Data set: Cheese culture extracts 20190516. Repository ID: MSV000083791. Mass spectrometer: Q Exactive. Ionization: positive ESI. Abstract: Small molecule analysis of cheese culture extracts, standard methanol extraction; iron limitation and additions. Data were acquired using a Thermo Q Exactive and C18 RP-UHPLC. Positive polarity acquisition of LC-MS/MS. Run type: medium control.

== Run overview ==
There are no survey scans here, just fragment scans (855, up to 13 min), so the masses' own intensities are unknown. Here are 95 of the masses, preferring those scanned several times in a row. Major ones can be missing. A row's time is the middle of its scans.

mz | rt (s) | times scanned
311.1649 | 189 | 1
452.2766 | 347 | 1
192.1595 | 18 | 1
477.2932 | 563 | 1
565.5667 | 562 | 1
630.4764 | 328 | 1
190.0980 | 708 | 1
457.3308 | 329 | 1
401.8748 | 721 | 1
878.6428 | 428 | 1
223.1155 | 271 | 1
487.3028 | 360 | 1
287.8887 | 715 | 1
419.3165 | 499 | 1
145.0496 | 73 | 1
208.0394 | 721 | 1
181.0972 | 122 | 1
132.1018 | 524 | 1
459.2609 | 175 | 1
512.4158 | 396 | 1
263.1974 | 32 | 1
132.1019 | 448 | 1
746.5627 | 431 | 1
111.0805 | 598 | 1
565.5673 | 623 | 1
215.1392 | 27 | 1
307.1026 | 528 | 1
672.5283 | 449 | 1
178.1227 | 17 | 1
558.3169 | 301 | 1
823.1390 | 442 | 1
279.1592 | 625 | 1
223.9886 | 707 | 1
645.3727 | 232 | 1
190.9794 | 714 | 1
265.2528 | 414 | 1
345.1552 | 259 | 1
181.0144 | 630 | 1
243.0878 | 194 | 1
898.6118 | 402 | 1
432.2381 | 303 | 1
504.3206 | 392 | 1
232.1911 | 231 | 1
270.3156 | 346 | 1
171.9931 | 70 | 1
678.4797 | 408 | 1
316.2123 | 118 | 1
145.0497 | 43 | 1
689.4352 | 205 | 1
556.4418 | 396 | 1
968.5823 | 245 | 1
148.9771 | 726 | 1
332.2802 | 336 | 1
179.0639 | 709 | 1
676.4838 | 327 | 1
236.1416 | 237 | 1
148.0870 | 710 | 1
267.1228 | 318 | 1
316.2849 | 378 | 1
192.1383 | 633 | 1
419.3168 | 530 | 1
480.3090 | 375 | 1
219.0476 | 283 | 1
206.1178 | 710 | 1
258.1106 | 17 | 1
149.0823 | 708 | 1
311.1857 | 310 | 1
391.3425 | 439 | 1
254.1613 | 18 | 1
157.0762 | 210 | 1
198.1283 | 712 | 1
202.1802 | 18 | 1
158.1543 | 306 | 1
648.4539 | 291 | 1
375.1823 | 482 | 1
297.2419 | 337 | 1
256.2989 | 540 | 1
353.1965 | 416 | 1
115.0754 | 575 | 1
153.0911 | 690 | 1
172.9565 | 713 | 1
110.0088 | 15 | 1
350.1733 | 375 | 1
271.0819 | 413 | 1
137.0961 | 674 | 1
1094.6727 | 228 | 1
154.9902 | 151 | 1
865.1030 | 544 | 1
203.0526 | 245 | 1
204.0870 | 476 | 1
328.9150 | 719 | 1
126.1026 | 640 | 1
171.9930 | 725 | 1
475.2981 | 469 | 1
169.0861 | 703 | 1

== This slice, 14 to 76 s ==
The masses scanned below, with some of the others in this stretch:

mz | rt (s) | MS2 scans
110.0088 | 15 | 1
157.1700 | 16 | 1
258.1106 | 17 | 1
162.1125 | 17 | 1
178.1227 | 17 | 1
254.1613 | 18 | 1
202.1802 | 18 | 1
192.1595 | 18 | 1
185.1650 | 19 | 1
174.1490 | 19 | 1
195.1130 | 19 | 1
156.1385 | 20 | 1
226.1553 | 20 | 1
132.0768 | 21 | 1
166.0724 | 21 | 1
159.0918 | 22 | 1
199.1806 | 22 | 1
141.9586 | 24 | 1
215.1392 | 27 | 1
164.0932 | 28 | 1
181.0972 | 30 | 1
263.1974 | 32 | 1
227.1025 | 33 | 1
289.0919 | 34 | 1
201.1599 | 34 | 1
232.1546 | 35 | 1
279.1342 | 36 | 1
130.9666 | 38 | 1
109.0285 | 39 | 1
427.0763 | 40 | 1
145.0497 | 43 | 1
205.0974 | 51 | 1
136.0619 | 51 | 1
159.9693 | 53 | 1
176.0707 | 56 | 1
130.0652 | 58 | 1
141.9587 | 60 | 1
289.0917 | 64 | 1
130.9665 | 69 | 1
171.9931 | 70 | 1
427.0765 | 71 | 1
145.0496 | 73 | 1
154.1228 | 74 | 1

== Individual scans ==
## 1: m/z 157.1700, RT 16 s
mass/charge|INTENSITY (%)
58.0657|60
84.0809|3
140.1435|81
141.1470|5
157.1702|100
[M+H]+ of C9H20N2; best candidate, uncertain: 4-Amino-2,2,6,6-tetramethylpyridine, CC1(C)CC(N)CC(C)(C)N1. Estimated probability 0.65.
Ranked candidates for C9H20N2 [M+H]+:
- 4-Amino-2,2,6,6-tetramethylpyridine, CC1(C)CC(N)CC(C)(C)N1: 0.65
- not listed: 0.35
Annotated peaks:
- 157.1702 C9H21N2+ (precursor)
- 140.1435 C9H18N+ (NH3 lost)
- 58.0657 C3H8N+ (C6H13N lost)

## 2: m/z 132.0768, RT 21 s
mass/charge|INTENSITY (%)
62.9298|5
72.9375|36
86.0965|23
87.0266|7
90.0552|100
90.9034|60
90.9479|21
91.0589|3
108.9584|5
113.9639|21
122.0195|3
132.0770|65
[M+H]+ of C4H9N3O2, probably Creatine, CN(CC(=O)O)C(=N)N.

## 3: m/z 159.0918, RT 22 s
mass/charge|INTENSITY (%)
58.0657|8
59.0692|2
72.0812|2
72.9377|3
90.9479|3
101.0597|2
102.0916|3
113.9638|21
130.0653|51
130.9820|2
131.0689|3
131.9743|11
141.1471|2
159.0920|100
C10H11N2+; most likely C10H10N2 as [M+H]+. No structure assigned. Estimated probability 0.72.
Annotated peaks:
- 159.0920 C10H11N2+ (precursor)
- 130.0653 C9H8N+ (CH3N lost)

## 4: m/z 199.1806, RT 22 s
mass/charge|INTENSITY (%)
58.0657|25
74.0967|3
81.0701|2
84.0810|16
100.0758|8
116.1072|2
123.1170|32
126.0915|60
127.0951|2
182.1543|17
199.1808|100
[M+H]+ of C11H22N2O, probably N-(2,2,6,6-tetramethylpiperidin-4-yl)acetamide, CC(=O)NC1CC(C)(C)NC(C)(C)C1. Estimated probability 0.75.
Ranked candidates for C11H22N2O [M+H]+:
- N-(2,2,6,6-tetramethylpiperidin-4-yl)acetamide, CC(=O)NC1CC(C)(C)NC(C)(C)C1: 0.75
- not listed: 0.25
Annotated peaks:
- 199.1808 C11H23N2O+ (precursor)
- 182.1543 C11H20NO+ (NH3 lost)
- 126.0915 C7H12NO+ (C4H11N lost)
- 123.1170 C9H15+ (C2H8N2O lost)
- 100.0758 C5H10NO+ (C6H13N lost)
- 84.0810 C5H10N+ tetrahydropyridinium (piperidine type)
- 74.0967 C4H12N+ (C7H11NO lost)
- 58.0657 C3H8N+ (C8H15NO lost)

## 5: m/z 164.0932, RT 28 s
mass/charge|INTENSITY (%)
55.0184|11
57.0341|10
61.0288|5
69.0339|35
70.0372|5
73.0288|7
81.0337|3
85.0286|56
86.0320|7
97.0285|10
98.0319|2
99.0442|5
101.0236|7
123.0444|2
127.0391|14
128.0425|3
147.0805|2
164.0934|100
Tentative composition C7H10N5+. Much of the strong signal is not assigned to this ion.

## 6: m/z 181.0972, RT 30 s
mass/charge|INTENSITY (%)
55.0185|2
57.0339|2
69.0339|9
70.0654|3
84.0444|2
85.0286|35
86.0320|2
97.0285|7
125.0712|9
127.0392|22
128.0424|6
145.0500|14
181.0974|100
Small ions: 125.0712 C6H9N2O+, 97.0285 C5H5O2+, 85.0286 C4H5O2+, 84.0444 C4H6NO+, 70.0654 C4H8N+, 69.0339 C4H5O+, 55.0185 C3H3O+.

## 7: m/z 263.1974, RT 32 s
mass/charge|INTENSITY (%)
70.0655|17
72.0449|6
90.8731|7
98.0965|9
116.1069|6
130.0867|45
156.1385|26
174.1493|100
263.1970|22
C12H27N2O4+; most likely C12H26N2O4 as [M+H]+. No structure assigned. Estimated probability 0.97.
Annotated peaks:
- 263.1970 C12H27N2O4+ (precursor)
- 174.1493 C9H20NO2+ (C3H7NO2 lost)
- 156.1385 C9H18NO+ (C3H9NO3 lost)
- 130.0867 C6H12NO2+ (C6H15NO2 lost)
- 116.1069 C6H14NO+ (C6H13NO3 lost)
- 98.0965 C6H12N+ (C6H15NO4 lost)
- 72.0449 C3H6NO+ (C9H21NO3 lost)
- 70.0655 C4H8N+ (C8H19NO4 lost)

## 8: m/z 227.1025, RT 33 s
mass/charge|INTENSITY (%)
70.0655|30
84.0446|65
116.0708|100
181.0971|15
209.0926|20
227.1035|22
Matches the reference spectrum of PyroGlu-Pro. Formula C10H14N2O4, ion [M+H]+, structure C1CC(C(=O)N2CCCC2C(=O)O)NC1=O.
Annotated peaks:
- 227.1035 C10H15N2O4+ (precursor)
- 209.0926 C10H13N2O3+ (H2O lost)
- 181.0971 C9H13N2O2+ (CH2O2 lost)
- 116.0708 C5H10NO2+ (C5H5NO2 lost)
- 84.0446 C4H6NO+ (*C1CCC(=O)N1)
- 70.0655 C4H8N+ pyrrolinium (proline/pyrrolidine immonium)

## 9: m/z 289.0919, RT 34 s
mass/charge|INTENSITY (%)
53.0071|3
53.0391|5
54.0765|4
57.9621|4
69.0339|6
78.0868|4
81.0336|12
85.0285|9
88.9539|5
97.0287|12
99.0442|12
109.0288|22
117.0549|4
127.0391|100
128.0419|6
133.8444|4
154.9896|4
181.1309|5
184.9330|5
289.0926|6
The ion is C12H17O8+. Estimated probability 1.00.
Annotated peaks:
- 289.0926 C12H17O8+ (precursor)
- 127.0391 C6H7O3+ (C6H10O5 lost)
- 117.0549 C5H9O3+ (C7H8O5 lost)
- 109.0288 C6H5O2+ (C6H12O6 lost)
- 99.0442 C5H7O2+ (C7H10O6 lost)
- 97.0287 C5H5O2+ (C7H12O6 lost)
- 85.0285 C4H5O2+
- 81.0336 C5H5O+
- 69.0339 C4H5O+
- 53.0391 C4H5+

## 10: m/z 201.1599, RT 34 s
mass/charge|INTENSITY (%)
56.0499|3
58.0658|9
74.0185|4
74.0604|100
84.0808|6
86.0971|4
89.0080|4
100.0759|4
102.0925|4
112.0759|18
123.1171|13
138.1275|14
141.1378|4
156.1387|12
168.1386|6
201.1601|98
[M+H]+ of C10H20N2O2, probably N-(1-hydroxy-2,2,6,6-tetramethylpiperidin-4-yl)formamide, CC1(C)CC(NC=O)CC(C)(C)N1O. Estimated probability 0.74.
Ranked candidates for C10H20N2O2 [M+H]+:
- N-(1-hydroxy-2,2,6,6-tetramethylpiperidin-4-yl)formamide, CC1(C)CC(NC=O)CC(C)(C)N1O: 0.74
- not listed: 0.26
Annotated peaks:
- 201.1601 C10H21N2O2+ (precursor)
- 156.1387 C9H18NO+ (CH3NO lost)
- 138.1275 C9H16N+ (CH5NO2 lost)
- 123.1171 C9H15+ (CH6N2O2 lost)
- 112.0759 C6H10NO+ (C4H11NO lost)
- 100.0759 C5H10NO+ (C5H11NO lost)
- 86.0971 C5H12N+ (C5H9NO2 lost)
- 84.0808 C5H10N+ tetrahydropyridinium (piperidine type)
- 74.0604 C3H8NO+ (C7H13NO lost)
- 58.0658 C3H8N+ (C7H13NO2 lost)

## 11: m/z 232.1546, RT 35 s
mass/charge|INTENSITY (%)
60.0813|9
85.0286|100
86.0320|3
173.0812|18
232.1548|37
Lipid CAR 4:0 (C11H21NO4, [M+H]+), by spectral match.
Annotated peaks:
- 232.1548 C11H22NO4+ (precursor)
- 173.0812 C8H13O4+ (C3H9N lost)
- 85.0286 C4H5O2+ (C7H17NO2 lost)
- 60.0813 C3H10N+ (C8H12O4 lost)

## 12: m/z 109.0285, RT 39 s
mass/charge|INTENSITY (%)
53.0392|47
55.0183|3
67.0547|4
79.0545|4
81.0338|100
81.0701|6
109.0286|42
The ion is C6H5O2+. Estimated probability 1.00.
Ranked candidates:
- 1,4-benzoquinone, O=C1C=CC(=O)C=C1 as [M+H]+: 0.27
- 5-Hydroxymethyl-2-furancarboxaldehyde, O=Cc1ccc(CO)o1 as [M+H-H2O]+: 0.10
- 1,2-Benzoquinone, O=C1C=CC=CC1=O as [M+H]+: 0.06
- not listed: 0.57
Annotated peaks:
- 109.0286 C6H5O2+ (precursor)
- 81.0338 C5H5O+ (CO lost)
- 53.0392 C4H5+ (C2O2 lost)

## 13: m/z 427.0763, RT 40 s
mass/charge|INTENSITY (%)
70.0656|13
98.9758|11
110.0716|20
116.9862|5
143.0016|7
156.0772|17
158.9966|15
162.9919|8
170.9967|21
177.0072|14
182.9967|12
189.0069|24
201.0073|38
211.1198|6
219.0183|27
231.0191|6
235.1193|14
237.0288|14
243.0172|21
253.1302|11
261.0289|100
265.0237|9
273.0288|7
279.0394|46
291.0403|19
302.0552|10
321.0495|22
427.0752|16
Small ions: 156.0772 C6H10N3O2+, 110.0716 C5H8N3+, 70.0656 C4H8N+.

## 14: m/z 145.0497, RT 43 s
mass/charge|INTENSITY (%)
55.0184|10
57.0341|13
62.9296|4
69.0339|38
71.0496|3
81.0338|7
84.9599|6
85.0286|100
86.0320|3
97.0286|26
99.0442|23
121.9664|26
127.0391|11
The ion is C6H9O4+. Estimated probability 1.00.
Annotated peaks:
- 127.0391 C6H7O3+ (H2O lost)
- 99.0442 C5H7O2+ (CH2O2 lost)
- 97.0286 C5H5O2+ (CH4O2 lost)
- 85.0286 C4H5O2+ (C2H4O2 lost)
- 81.0338 C5H5O+ (CH2O2 + H2O lost)
- 69.0339 C4H5O+ (C2H4O3 lost)
- 57.0341 C3H5O+ (C3H4O3 lost)
- 55.0184 C3H3O+ (C3H6O3 lost)

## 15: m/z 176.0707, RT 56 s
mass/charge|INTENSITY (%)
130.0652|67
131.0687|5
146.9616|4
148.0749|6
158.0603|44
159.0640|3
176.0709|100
C10H10NO2+; most likely C10H9NO2 as [M+H]+. No structure assigned. Estimated probability 0.95.
Annotated peaks:
- 176.0709 C10H10NO2+ (precursor)
- 158.0603 C10H8NO+ (H2O lost)
- 148.0749 C9H10NO+ (CO lost)
- 130.0652 C9H8N+ (CH2O2 lost)

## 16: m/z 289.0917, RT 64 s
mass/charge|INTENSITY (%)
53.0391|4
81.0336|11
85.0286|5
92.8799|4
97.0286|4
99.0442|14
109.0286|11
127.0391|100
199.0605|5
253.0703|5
The ion is C12H17O8+. Estimated probability 1.00.
Annotated peaks:
- 253.0703 C12H13O6+ (2 H2O lost)
- 199.0605 C9H11O5+ (C3H6O3 lost)
- 127.0391 C6H7O3+ (C6H10O5 lost)
- 109.0286 C6H5O2+ (C6H12O6 lost)
- 99.0442 C5H7O2+ (C7H10O6 lost)
- 97.0286 C5H5O2+ (C7H12O6 lost)
- 85.0286 C4H5O2+
- 81.0336 C5H5O+
- 53.0391 C4H5+

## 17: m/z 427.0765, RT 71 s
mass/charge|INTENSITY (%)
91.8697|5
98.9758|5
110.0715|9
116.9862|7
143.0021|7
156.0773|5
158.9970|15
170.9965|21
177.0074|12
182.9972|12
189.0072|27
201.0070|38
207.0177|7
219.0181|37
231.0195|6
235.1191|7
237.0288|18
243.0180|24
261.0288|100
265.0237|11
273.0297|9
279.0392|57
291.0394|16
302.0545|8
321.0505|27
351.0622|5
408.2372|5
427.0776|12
Losses from the precursor: C6H10O5 to 265.0237. Small ions: 156.0773 C6H10N3O2+, 110.0715 C5H8N3+.

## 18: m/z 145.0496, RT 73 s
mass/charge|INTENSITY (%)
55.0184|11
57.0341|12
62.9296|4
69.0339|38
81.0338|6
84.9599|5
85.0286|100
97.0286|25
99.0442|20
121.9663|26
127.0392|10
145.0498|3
The ion is C6H9O4+. Estimated probability 1.00.
Annotated peaks:
- 145.0498 C6H9O4+ (precursor)
- 127.0392 C6H7O3+ (H2O lost)
- 99.0442 C5H7O2+ (CH2O2 lost)
- 97.0286 C5H5O2+ (CH4O2 lost)
- 85.0286 C4H5O2+ (C2H4O2 lost)
- 81.0338 C5H5O+ (CH2O2 + H2O lost)
- 69.0339 C4H5O+ (C2H4O3 lost)
- 57.0341 C3H5O+ (C3H4O3 lost)
- 55.0184 C3H3O+ (C3H6O3 lost)

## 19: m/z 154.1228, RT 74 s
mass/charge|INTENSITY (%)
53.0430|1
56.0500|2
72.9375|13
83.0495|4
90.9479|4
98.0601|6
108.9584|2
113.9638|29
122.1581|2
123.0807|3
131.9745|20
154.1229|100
The ion is C9H16NO+.

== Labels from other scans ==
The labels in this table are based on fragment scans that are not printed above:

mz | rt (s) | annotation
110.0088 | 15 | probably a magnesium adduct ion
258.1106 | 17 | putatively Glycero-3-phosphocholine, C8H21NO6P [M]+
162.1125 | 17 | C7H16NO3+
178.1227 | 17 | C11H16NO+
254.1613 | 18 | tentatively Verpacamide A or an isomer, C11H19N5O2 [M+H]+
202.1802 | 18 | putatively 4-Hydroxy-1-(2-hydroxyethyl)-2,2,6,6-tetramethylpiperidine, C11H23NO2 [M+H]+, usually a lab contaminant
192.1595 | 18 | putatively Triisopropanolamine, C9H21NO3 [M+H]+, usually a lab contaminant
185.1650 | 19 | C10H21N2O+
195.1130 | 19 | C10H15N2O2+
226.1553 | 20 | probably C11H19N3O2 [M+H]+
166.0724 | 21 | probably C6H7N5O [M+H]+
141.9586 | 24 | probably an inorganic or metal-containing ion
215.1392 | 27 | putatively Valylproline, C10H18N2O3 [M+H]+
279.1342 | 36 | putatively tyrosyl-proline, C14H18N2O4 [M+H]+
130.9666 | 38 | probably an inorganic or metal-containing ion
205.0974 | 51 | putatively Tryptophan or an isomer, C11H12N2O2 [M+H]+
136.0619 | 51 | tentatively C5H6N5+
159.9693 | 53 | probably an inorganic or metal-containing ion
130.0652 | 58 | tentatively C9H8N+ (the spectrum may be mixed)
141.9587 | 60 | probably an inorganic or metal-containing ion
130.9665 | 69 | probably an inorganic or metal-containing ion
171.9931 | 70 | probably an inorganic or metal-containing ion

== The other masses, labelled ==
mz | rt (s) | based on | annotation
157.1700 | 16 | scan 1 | tentatively 4-Amino-2,2,6,6-tetramethylpyridine, C9H20N2 [M+H]+, usually a lab contaminant
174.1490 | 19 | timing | probably [M+H-H2O]+ of the molecule that gives 192.1595 (putatively Triisopropanolamine), usually a lab contaminant
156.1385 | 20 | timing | probably [M+H-2H2O]+ of the molecule that gives 192.1595 (putatively Triisopropanolamine), usually a lab contaminant
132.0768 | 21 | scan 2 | likely Creatine, C4H9N3O2 [M+H]+
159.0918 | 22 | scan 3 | probably C10H10N2 [M+H]+
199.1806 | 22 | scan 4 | likely N-(2,2,6,6-tetramethylpiperidin-4-yl)acetamide, C11H22N2O [M+H]+, usually a lab contaminant
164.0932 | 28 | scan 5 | tentatively C7H10N5+ (the spectrum may be mixed)
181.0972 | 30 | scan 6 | unknown
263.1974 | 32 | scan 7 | probably C12H26N2O4 [M+H]+
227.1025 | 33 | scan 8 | putatively PyroGlu-Pro, C10H14N2O4 [M+H]+
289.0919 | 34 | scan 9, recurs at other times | C12H17O8+ (perhaps background, or a peak's tail)
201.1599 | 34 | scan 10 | likely N-(1-hydroxy-2,2,6,6-tetramethylpiperidin-4-yl)formamide, C10H20N2O2 [M+H]+, usually a lab contaminant
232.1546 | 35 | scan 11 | putatively CAR 4:0, C11H21NO4 [M+H]+
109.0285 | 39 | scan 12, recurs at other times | C6H5O2+ (perhaps background, or a peak's tail)
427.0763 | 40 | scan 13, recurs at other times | unknown (perhaps background, or a peak's tail)
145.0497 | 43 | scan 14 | C6H9O4+
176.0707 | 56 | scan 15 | probably C10H9NO2 [M+H]+
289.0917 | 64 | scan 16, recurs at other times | C12H17O8+ (perhaps background, or a peak's tail)
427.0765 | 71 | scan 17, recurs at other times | unknown (perhaps background, or a peak's tail)
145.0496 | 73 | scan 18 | C6H9O4+
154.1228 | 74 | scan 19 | probably C9H16NO+

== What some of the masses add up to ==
- At 18 s, 3 masses probably come from one molecule, putatively Triisopropanolamine (C9H21NO3), usually a lab contaminant: 192.1595 [M+H]+, 174.1490 [M+H-H2O]+ and 156.1385 [M+H-2H2O]+.